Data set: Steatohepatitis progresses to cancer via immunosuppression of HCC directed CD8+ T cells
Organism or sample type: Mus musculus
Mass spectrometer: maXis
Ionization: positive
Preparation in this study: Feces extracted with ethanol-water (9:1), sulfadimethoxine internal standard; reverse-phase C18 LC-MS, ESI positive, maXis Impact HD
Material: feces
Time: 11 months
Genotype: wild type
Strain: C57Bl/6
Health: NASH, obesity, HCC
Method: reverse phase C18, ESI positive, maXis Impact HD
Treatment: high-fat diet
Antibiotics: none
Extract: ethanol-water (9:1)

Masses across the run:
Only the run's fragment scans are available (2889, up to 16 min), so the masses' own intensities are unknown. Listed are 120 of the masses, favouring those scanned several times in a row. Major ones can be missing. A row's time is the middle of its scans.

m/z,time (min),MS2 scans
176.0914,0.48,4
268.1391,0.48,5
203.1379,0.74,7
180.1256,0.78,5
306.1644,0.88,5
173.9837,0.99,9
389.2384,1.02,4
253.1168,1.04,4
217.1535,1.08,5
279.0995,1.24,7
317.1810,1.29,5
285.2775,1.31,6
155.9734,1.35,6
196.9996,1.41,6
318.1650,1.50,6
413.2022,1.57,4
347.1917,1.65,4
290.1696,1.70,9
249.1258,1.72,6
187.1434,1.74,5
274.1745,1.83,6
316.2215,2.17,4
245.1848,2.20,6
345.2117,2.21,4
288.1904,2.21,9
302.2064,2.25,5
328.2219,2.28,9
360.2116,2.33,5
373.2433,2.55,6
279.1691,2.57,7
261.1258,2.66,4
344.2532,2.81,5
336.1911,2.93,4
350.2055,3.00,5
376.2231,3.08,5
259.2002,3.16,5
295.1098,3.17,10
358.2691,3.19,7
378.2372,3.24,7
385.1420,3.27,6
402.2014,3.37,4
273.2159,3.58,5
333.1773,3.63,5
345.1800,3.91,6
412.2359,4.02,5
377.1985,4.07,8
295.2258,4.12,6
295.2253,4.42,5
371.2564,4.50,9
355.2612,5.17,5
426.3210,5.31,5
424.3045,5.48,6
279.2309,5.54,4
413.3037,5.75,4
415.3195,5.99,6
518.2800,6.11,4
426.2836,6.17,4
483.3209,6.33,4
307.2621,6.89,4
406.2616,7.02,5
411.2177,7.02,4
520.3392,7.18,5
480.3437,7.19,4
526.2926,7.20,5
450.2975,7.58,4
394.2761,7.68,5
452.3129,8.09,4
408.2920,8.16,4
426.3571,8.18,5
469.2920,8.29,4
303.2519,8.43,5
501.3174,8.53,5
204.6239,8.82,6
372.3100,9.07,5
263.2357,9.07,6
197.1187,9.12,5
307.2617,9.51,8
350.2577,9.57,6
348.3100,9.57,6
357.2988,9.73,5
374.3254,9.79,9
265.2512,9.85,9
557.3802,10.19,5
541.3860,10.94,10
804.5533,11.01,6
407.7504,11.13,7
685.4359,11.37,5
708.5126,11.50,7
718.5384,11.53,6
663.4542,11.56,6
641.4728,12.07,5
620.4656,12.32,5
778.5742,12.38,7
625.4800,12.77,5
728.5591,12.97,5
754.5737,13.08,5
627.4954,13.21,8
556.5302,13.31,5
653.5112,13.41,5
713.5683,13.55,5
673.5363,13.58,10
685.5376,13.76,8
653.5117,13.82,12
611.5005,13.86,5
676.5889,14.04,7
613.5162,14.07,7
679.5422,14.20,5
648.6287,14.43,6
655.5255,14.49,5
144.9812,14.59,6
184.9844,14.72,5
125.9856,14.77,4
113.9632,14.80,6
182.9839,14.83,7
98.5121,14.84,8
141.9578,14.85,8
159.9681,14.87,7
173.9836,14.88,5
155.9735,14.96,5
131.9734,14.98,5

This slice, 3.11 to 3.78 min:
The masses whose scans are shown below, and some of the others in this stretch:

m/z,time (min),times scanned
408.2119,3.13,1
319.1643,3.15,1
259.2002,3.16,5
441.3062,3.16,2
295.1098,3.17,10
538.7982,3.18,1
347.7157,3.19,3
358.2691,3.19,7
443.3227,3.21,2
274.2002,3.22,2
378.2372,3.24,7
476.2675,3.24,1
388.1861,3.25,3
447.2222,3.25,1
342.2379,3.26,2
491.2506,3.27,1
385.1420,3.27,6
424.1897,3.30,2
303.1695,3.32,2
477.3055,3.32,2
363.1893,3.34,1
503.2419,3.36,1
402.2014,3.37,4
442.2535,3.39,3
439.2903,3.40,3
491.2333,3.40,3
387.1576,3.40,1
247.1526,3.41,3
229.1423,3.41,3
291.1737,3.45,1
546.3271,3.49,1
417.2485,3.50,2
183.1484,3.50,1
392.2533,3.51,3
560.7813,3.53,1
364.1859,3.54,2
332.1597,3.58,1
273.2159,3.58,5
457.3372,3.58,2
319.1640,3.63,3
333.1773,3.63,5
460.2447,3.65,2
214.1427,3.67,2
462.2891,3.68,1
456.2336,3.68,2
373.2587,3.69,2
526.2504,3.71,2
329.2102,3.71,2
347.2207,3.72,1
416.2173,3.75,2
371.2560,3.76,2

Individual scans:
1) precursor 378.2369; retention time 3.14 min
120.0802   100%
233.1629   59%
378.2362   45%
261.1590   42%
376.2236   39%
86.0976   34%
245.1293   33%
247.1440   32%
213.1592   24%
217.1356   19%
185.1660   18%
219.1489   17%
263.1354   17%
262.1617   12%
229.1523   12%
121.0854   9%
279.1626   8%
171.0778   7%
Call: Ion C20H32N3O4+, likely [M+H]+ of C20H31N3O4; structure open.
Annotated peaks:
- 120.0802: C8H10N+
- 213.1592: C11H21N2O2+
- 219.1489: C13H19N2O+
- 233.1629: C14H21N2O+
- 245.1293: C14H17N2O2+
- 247.1440: C14H19N2O2+
- 261.1590: C15H21N2O2+
- 378.2362: C20H32N3O4+ (precursor)

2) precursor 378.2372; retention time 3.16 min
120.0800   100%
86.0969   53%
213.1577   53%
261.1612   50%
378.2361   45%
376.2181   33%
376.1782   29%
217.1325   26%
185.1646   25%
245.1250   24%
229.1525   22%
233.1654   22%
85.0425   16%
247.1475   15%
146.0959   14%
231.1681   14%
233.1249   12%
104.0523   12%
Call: Best ion formula, uncertain: C20H32N3O4+.
Structure candidates for C20H31N3O4 [M+H]+, most likely first:
- Phe-Ile-Val, CCC(C)C(NC(=O)C(N)Cc1ccccc1)C(=O)NC(C(=O)O)C(C)C, p=0.05
- Leu-Phe-Val, CC(C)CC(N)C(=O)NC(Cc1ccccc1)C(=O)NC(C(=O)O)C(C)C, p=0.05
- Phe-Leu-Val, CC(C)CC(NC(=O)C(N)Cc1ccccc1)C(=O)NC(C(=O)O)C(C)C, p=0.05
- none of these, p=0.85
Annotated peaks:
- 86.0969: C5H12N+
- 120.0800: C8H10N+
- 146.0959: C10H12N+
- 185.1646: C10H21N2O+
- 213.1577: C11H21N2O2+
- 217.1325: C13H17N2O+
- 229.1525: C11H21N2O3+
- 231.1681: C11H23N2O3+
- 233.1654: C14H21N2O+
- 247.1475: C19H19+
- 378.2361: C20H32N3O4+ (precursor)

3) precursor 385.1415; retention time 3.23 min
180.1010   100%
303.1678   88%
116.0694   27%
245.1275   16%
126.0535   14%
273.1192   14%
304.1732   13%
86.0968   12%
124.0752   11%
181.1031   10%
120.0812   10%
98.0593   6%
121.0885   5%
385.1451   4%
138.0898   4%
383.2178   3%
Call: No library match. Tentative formulas, best first: C17H25N2O6S+, score 0.16. Fragments with one fitting formula: 120.0812 C8H10N+, 116.0694 C5H10NO2+, 86.0968 C5H12N+.

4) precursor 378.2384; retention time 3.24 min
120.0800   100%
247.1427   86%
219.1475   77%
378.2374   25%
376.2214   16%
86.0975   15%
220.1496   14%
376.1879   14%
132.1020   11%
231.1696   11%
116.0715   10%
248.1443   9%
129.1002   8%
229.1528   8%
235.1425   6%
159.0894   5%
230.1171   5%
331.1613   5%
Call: [M+H]+ of C20H31N3O4; a weak lead is Phe-Leu-Val, CC(C)CC(NC(=O)C(N)Cc1ccccc1)C(=O)NC(C(=O)O)C(C)C or something close to it.
Annotated peaks:
- 116.0715: C5H10NO2+
- 120.0800: C8H10N+
- 132.1020: C6H14NO2+
- 219.1475: C13H19N2O+
- 229.1528: C11H21N2O3+
- 230.1171: C14H16NO2+
- 231.1696: C11H23N2O3+
- 235.1425: C13H19N2O2+
- 247.1427: C14H19N2O2+
- 378.2374: C20H32N3O4+ (precursor)

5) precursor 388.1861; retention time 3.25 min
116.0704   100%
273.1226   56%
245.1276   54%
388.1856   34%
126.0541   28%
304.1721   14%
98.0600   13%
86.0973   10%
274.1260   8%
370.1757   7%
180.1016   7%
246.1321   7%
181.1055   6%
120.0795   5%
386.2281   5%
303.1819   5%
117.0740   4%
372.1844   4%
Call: Ion C20H26N3O5+, likely [M+H]+ of C20H25N3O5; structure open.
Structure candidates for C20H25N3O5 [M+H]+, most likely first:
- O=CN1CCCC1C(=O)NC(Cc1ccccc1)C(=O)N1CCCC1C(=O)O (in silico), p=0.20
- none of these, p=0.80
Annotated peaks:
- 86.0973: C5H12N+
- 98.0600: C5H8NO+
- 116.0704: C5H10NO2+
- 120.0795: C8H10N+
- 126.0541: C6H8NO2+
- 180.1016: C10H14NO2+
- 245.1276: C14H17N2O2+
- 273.1226: C15H17N2O3+
- 370.1757: C20H24N3O4+
- 388.1856: C20H26N3O5+ (precursor)

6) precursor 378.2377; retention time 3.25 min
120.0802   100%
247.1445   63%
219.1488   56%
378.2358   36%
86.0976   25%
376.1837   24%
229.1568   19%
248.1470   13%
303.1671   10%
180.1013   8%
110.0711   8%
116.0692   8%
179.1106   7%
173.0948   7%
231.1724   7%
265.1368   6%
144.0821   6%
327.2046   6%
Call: [M+H]+ of C20H31N3O4; a weak lead is Phe-Leu-Val, CC(C)CC(NC(=O)C(N)Cc1ccccc1)C(=O)NC(C(=O)O)C(C)C or something close to it.
Annotated peaks:
- 110.0711: C5H8N3+
- 116.0692: C5H10NO2+
- 120.0802: C8H10N+
- 173.0948: C12H13O+
- 180.1013: C10H14NO2+
- 219.1488: C13H19N2O+
- 247.1445: C14H19N2O2+
- 378.2358: C20H32N3O4+ (precursor)

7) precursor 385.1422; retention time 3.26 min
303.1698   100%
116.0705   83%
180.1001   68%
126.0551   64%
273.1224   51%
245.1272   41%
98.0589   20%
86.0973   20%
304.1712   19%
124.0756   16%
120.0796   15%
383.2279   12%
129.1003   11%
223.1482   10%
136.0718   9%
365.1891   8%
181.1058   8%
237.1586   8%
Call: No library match. Tentative formulas, best first: C17H25N2O6S+, score 0.12. Fragments with one fitting formula: 116.0705 C5H10NO2+, 86.0973 C5H12N+. Possible markers: 86.0973 (leucine or isoleucine immonium).

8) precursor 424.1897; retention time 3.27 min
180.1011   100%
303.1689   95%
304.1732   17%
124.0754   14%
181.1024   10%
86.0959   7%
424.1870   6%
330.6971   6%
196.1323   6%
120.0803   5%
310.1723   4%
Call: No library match. No confident formula. Fragments with one fitting formula: 120.0803 C8H10N+, 86.0959 C5H12N+.

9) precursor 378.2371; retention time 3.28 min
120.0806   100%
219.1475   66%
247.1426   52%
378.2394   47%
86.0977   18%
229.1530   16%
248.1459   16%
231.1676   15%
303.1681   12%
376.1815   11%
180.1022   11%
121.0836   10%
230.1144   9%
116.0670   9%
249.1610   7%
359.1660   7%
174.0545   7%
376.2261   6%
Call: [M+H]+ of C20H31N3O4; a weak lead is Phe-Leu-Val, CC(C)CC(NC(=O)C(N)Cc1ccccc1)C(=O)NC(C(=O)O)C(C)C or something close to it.
Annotated peaks:
- 120.0806: C8H10N+
- 174.0545: C10H8NO2+
- 180.1022: C10H14NO2+
- 219.1475: C13H19N2O+
- 229.1530: C11H21N2O3+
- 230.1144: C9H16N3O4+
- 247.1426: C14H19N2O2+
- 249.1610: C14H21N2O2+
- 303.1681: C17H23N2O3+
- 378.2394: C20H32N3O4+ (precursor)

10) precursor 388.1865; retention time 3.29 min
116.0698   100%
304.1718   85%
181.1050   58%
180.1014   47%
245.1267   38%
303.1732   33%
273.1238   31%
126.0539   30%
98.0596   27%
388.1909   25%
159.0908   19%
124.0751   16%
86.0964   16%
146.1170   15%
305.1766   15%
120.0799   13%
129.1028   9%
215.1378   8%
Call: Ion C20H26N3O5+, likely [M+H]+ of C20H25N3O5; structure open.
Structure candidates for C20H25N3O5 [M+H]+, most likely first:
- O=CN1CCCC1C(=O)NC(Cc1ccccc1)C(=O)N1CCCC1C(=O)O (in silico), p=0.20
- none of these, p=0.80
Annotated peaks:
- 86.0964: C5H12N+
- 98.0596: C5H8NO+
- 116.0698: C5H10NO2+
- 120.0799: C8H10N+
- 124.0751: C7H10NO+
- 126.0539: C6H8NO2+
- 129.1028: C6H13N2O+
- 146.1170: C7H16NO2+
- 159.0908: C10H11N2+
- 180.1014: C10H14NO2+
- 215.1378: C10H19N2O3+
- 245.1267: C14H17N2O2+
- 273.1238: C15H17N2O3+

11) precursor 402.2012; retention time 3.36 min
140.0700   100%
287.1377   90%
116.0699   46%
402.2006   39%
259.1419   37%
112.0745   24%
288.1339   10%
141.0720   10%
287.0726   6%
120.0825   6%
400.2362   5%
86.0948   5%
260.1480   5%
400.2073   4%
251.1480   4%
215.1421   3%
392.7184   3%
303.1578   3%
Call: Ion C21H28N3O5+, likely [M+H]+ of C21H27N3O5; structure open.
Structure candidates for C21H27N3O5 [M+H]+, most likely first:
- CC(=O)N1CCCC1C(=O)NC(Cc1ccccc1)C(=O)N1CCCC1C(=O)O (in silico), p=0.23
- none of these, p=0.77
Annotated peaks:
- 112.0745: C6H10NO+
- 116.0699: C5H10NO2+
- 140.0700: C7H10NO2+
- 259.1419: C15H19N2O2+
- 287.1377: C16H19N2O3+
- 288.1339: C15H18N3O3+
- 402.2006: C21H28N3O5+ (precursor)

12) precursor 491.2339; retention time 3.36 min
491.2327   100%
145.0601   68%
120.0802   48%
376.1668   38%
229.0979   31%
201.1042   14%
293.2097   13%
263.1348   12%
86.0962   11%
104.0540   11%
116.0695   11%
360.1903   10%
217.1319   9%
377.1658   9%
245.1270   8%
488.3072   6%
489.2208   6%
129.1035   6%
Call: Ion C24H35N4O5S+, likely [M+H]+ of C24H34N4O5S; structure open.
Structure candidates for C24H34N4O5S [M+H]+, most likely first:
- CSCCC(N)C(=O)N1CCCC1C(=O)NC(Cc1ccccc1)C(=O)N1CCCC1C(=O)O (in silico), p=0.22
- none of these, p=0.78
Annotated peaks:
- 86.0962: C5H12N+
- 116.0695: C5H10NO2+
- 120.0802: C8H10N+
- 145.0601: C5H9N2O3+
- 201.1042: C9H17N2OS+
- 217.1319: C13H17N2O+
- 229.0979: C13H13N2O2+
- 245.1270: C14H17N2O2+
- 263.1348: C9H19N4O5+
- 293.2097: C18H29O3+
- 360.1903: C19H26N3O4+
- 491.2327: C24H35N4O5S+ (precursor)

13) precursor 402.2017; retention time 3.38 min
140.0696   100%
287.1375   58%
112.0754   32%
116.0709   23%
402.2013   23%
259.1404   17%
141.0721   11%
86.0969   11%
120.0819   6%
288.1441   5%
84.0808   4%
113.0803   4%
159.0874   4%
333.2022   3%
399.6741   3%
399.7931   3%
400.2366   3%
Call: Ion C21H28N3O5+, likely [M+H]+ of C21H27N3O5; structure open. Class: Polypeptides.
Structure candidates for C21H27N3O5 [M+H]+, most likely first:
- CC(=O)N1CCCC1C(=O)NC(Cc1ccccc1)C(=O)N1CCCC1C(=O)O (in silico), p=0.23
- none of these, p=0.77
Annotated peaks:
- 84.0808: C5H10N+
- 86.0969: C5H12N+
- 112.0754: C6H10NO+
- 116.0709: C5H10NO2+
- 140.0696: C7H10NO2+
- 287.1375: C16H19N2O3+
- 402.2013: C21H28N3O5+ (precursor)

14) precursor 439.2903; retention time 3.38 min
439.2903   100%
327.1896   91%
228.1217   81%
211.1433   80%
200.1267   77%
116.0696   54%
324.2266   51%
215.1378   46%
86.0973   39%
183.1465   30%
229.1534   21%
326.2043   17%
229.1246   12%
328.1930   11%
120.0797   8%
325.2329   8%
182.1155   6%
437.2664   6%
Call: Ion C22H39N4O5+, likely [M+H]+ of C22H38N4O5; structure open. Class: Polypeptides.
Annotated peaks:
- 86.0973: C5H12N+
- 116.0696: C5H10NO2+
- 120.0797: C8H10N+
- 200.1267: C10H18NO3+
- 211.1433: C11H19N2O2+
- 215.1378: C10H19N2O3+
- 228.1217: C11H18NO4+
- 229.1534: C11H21N2O3+
- 324.2266: C17H30N3O3+
- 326.2043: C16H28N3O4+
- 327.1896: C16H27N2O5+
- 439.2903: C22H39N4O5+ (precursor)

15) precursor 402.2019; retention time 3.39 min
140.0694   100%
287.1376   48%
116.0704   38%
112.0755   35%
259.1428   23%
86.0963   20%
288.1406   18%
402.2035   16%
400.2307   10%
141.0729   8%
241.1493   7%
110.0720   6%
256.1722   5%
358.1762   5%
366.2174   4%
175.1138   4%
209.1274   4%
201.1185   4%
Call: Ion C21H28N3O5+, likely [M+H]+ of C21H27N3O5; structure open. Class: Polypeptides.
Structure candidates for C21H27N3O5 [M+H]+, most likely first:
- CC(=O)N1CCCC1C(=O)NC(Cc1ccccc1)C(=O)N1CCCC1C(=O)O (in silico), p=0.23
- none of these, p=0.77
Annotated peaks:
- 86.0963: C5H12N+
- 112.0755: C6H10NO+
- 116.0704: C5H10NO2+
- 140.0694: C7H10NO2+
- 259.1428: C15H19N2O2+
- 287.1376: C16H19N2O3+
- 358.1762: C19H24N3O4+
- 402.2035: C21H28N3O5+ (precursor)

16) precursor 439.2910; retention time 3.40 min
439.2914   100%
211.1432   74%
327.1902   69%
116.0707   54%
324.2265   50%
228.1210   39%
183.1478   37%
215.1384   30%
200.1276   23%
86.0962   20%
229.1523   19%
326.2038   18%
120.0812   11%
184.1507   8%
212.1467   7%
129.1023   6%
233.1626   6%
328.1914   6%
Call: Ion C22H39N4O5+, likely [M+H]+ of C22H38N4O5; structure open.
Structure candidates for C22H38N4O5 [M+H]+, most likely first:
- CCC(C)C(N)C(=O)N1CCCC1C(=O)NC(CC(C)C)C(=O)N1CCCC1C(=O)O (in silico), p=0.05
- CC(C)CC(N)C(=O)N1CCCC1C(=O)NC(CC(C)C)C(=O)N1CCCC1C(=O)O (in silico), p=0.04
- CCC(C)C(NC(=O)C1CCCN1C(=O)C(N)CC(C)C)C(=O)N1CCCC1C(=O)O (in silico), p=0.03
- none of these, p=0.88
Annotated peaks:
- 86.0962: C5H12N+
- 116.0707: C5H10NO2+
- 120.0812: C8H10N+
- 129.1023: C6H13N2O+
- 183.1478: C10H19N2O+
- 200.1276: C10H18NO3+
- 211.1432: C11H19N2O2+
- 215.1384: C10H19N2O3+
- 233.1626: C14H21N2O+
- 324.2265: C17H30N3O3+
- 327.1902: C16H27N2O5+
- 439.2914: C22H39N4O5+ (precursor)

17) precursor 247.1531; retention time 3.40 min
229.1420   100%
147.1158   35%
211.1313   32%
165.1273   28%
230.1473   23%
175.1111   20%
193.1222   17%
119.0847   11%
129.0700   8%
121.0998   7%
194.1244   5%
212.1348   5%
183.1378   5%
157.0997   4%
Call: Ion formula C12H23O5+; adduct and structure open.
Annotated peaks:
- 119.0847: C9H11+
- 121.0998: C9H13+
- 129.0700: C10H9+
- 147.1158: C11H15+
- 157.0997: C12H13+
- 165.1273: C11H17O+
- 175.1111: C12H15O+
- 183.1378: C11H19O2+
- 193.1222: C12H17O2+
- 211.1313: C12H19O3+
- 229.1420: C12H21O4+

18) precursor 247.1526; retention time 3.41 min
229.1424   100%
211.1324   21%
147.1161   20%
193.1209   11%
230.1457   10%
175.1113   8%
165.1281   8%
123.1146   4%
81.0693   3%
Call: Ion formula C12H23O5+; adduct and structure open.
Annotated peaks:
- 147.1161: C11H15+
- 165.1281: C11H17O+
- 175.1113: C12H15O+
- 193.1209: C12H17O2+
- 211.1324: C12H19O3+
- 229.1424: C12H21O4+

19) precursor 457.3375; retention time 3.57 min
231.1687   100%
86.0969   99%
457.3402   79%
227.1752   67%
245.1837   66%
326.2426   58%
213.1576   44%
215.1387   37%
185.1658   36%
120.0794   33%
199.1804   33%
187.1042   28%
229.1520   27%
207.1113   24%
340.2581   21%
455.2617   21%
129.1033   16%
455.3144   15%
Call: Ion C23H45N4O5+, likely [M+H]+ of C23H44N4O5; structure open.
Annotated peaks:
- 86.0969: C5H12N+
- 120.0794: C8H10N+
- 185.1658: C10H21N2O+
- 199.1804: C11H23N2O+
- 207.1113: C11H15N2O2+
- 213.1576: C11H21N2O2+
- 215.1387: C10H19N2O3+
- 227.1752: C12H23N2O2+
- 231.1687: C11H23N2O3+
- 245.1837: C12H25N2O3+
- 326.2426: C17H32N3O3+
- 340.2581: C18H34N3O3+
- 457.3402: C23H45N4O5+ (precursor)

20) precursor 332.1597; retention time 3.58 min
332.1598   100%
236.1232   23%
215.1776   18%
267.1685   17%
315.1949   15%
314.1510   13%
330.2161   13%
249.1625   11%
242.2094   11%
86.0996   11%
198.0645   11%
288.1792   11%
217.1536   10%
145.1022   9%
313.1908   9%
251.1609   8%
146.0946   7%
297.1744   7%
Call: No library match. No confident formula. Losses from the precursor: H2O to 314.1510.

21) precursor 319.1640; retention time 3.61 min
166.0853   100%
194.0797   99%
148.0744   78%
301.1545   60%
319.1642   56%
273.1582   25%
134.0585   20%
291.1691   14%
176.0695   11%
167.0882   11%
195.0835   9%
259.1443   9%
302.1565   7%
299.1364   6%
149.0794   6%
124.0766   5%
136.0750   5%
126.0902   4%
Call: Ion C17H23N2O4+, likely [M+H]+ of C17H22N2O4; structure open.
Annotated peaks:
- 124.0766: C7H10NO+
- 126.0902: C7H12NO+
- 134.0585: C8H8NO+
- 136.0750: C8H10NO+
- 148.0744: C9H10NO+
- 166.0853: C9H12NO2+
- 176.0695: C10H10NO2+
- 194.0797: C10H12NO3+
- 259.1443: C15H19N2O2+
- 273.1582: C16H21N2O2+
- 291.1691: C16H23N2O3+
- 301.1545: C17H21N2O3+
- 319.1642: C17H23N2O4+ (precursor)

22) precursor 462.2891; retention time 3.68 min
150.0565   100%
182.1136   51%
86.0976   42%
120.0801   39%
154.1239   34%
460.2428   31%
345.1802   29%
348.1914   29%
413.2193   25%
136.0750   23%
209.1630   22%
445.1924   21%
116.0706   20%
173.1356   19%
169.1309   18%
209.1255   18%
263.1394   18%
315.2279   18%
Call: Best ion formula, uncertain: C23H41N3NaO5+. This ion alone may not settle the call.

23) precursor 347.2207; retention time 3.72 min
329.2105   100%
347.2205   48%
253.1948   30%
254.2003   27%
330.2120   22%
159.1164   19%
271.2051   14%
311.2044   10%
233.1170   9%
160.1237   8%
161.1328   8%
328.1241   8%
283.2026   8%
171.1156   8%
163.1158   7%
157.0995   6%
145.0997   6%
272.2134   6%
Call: Ion formula C21H31O4+; adduct and structure open. Class: Steroids and steroid derivatives.
Annotated peaks:
- 145.0997: C11H13+
- 159.1164: C12H15+
- 161.1328: C12H17+
- 171.1156: C13H15+
- 233.1170: C14H17O3+
- 253.1948: C19H25+
- 271.2051: C19H27O+
- 329.2105: C21H29O3+
- 347.2205: C21H31O4+ (precursor)

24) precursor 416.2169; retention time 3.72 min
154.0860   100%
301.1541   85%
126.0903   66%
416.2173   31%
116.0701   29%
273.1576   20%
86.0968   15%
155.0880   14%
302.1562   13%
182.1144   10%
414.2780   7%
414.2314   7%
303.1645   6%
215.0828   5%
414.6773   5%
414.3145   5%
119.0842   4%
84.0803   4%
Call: Ion C22H30N3O5+, likely [M+H]+ of C22H29N3O5; structure open.
Annotated peaks:
- 84.0803: C5H10N+
- 86.0968: C5H12N+
- 116.0701: C5H10NO2+
- 119.0842: C9H11+
- 126.0903: C7H12NO+
- 154.0860: C8H12NO2+
- 182.1144: C5H16N3O4+
- 273.1576: C16H21N2O2+
- 301.1541: C17H21N2O3+
- 416.2173: C22H30N3O5+ (precursor)

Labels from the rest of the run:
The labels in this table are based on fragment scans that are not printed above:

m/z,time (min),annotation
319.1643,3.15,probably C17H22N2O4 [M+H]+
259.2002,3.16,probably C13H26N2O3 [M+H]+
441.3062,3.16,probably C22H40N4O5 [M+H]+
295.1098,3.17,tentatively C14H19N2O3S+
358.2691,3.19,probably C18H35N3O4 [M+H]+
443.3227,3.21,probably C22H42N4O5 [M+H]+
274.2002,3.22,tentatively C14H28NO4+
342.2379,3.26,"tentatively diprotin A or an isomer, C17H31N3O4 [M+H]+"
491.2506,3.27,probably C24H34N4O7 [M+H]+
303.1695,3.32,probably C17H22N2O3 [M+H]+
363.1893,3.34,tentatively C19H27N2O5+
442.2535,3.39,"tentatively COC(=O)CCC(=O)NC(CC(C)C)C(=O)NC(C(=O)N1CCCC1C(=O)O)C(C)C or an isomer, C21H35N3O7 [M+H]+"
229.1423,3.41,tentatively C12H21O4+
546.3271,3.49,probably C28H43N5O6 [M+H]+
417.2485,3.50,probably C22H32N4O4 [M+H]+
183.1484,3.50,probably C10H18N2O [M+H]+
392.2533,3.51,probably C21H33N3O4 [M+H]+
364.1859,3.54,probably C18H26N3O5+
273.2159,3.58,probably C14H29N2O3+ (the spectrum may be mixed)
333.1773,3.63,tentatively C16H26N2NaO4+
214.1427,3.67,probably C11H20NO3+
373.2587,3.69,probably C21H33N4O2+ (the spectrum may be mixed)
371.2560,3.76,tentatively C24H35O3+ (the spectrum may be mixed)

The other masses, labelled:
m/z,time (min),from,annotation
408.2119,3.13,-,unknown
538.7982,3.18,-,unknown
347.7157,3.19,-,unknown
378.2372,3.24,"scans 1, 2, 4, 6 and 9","tentatively Phe-Leu-Val or an isomer, C20H31N3O4 [M+H]+"
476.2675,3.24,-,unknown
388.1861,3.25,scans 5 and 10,probably C20H25N3O5 [M+H]+
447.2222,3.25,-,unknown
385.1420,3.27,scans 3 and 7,unknown
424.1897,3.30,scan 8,unknown
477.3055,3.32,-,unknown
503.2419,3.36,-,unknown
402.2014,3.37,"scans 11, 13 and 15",probably C21H27N3O5 [M+H]+
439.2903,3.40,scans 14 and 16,probably C22H38N4O5 [M+H]+
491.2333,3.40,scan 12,probably C24H34N4O5S [M+H]+
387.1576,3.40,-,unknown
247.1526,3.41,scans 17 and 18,C12H23O5+
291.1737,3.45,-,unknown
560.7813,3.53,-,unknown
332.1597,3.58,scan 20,unknown
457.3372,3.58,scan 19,probably C23H44N4O5 [M+H]+
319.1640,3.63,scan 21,probably C17H22N2O4 [M+H]+
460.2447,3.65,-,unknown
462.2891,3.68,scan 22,tentatively C23H41N3NaO5+
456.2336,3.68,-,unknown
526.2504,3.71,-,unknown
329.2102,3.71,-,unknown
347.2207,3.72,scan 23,C21H31O4+
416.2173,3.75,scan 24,probably C22H29N3O5 [M+H]+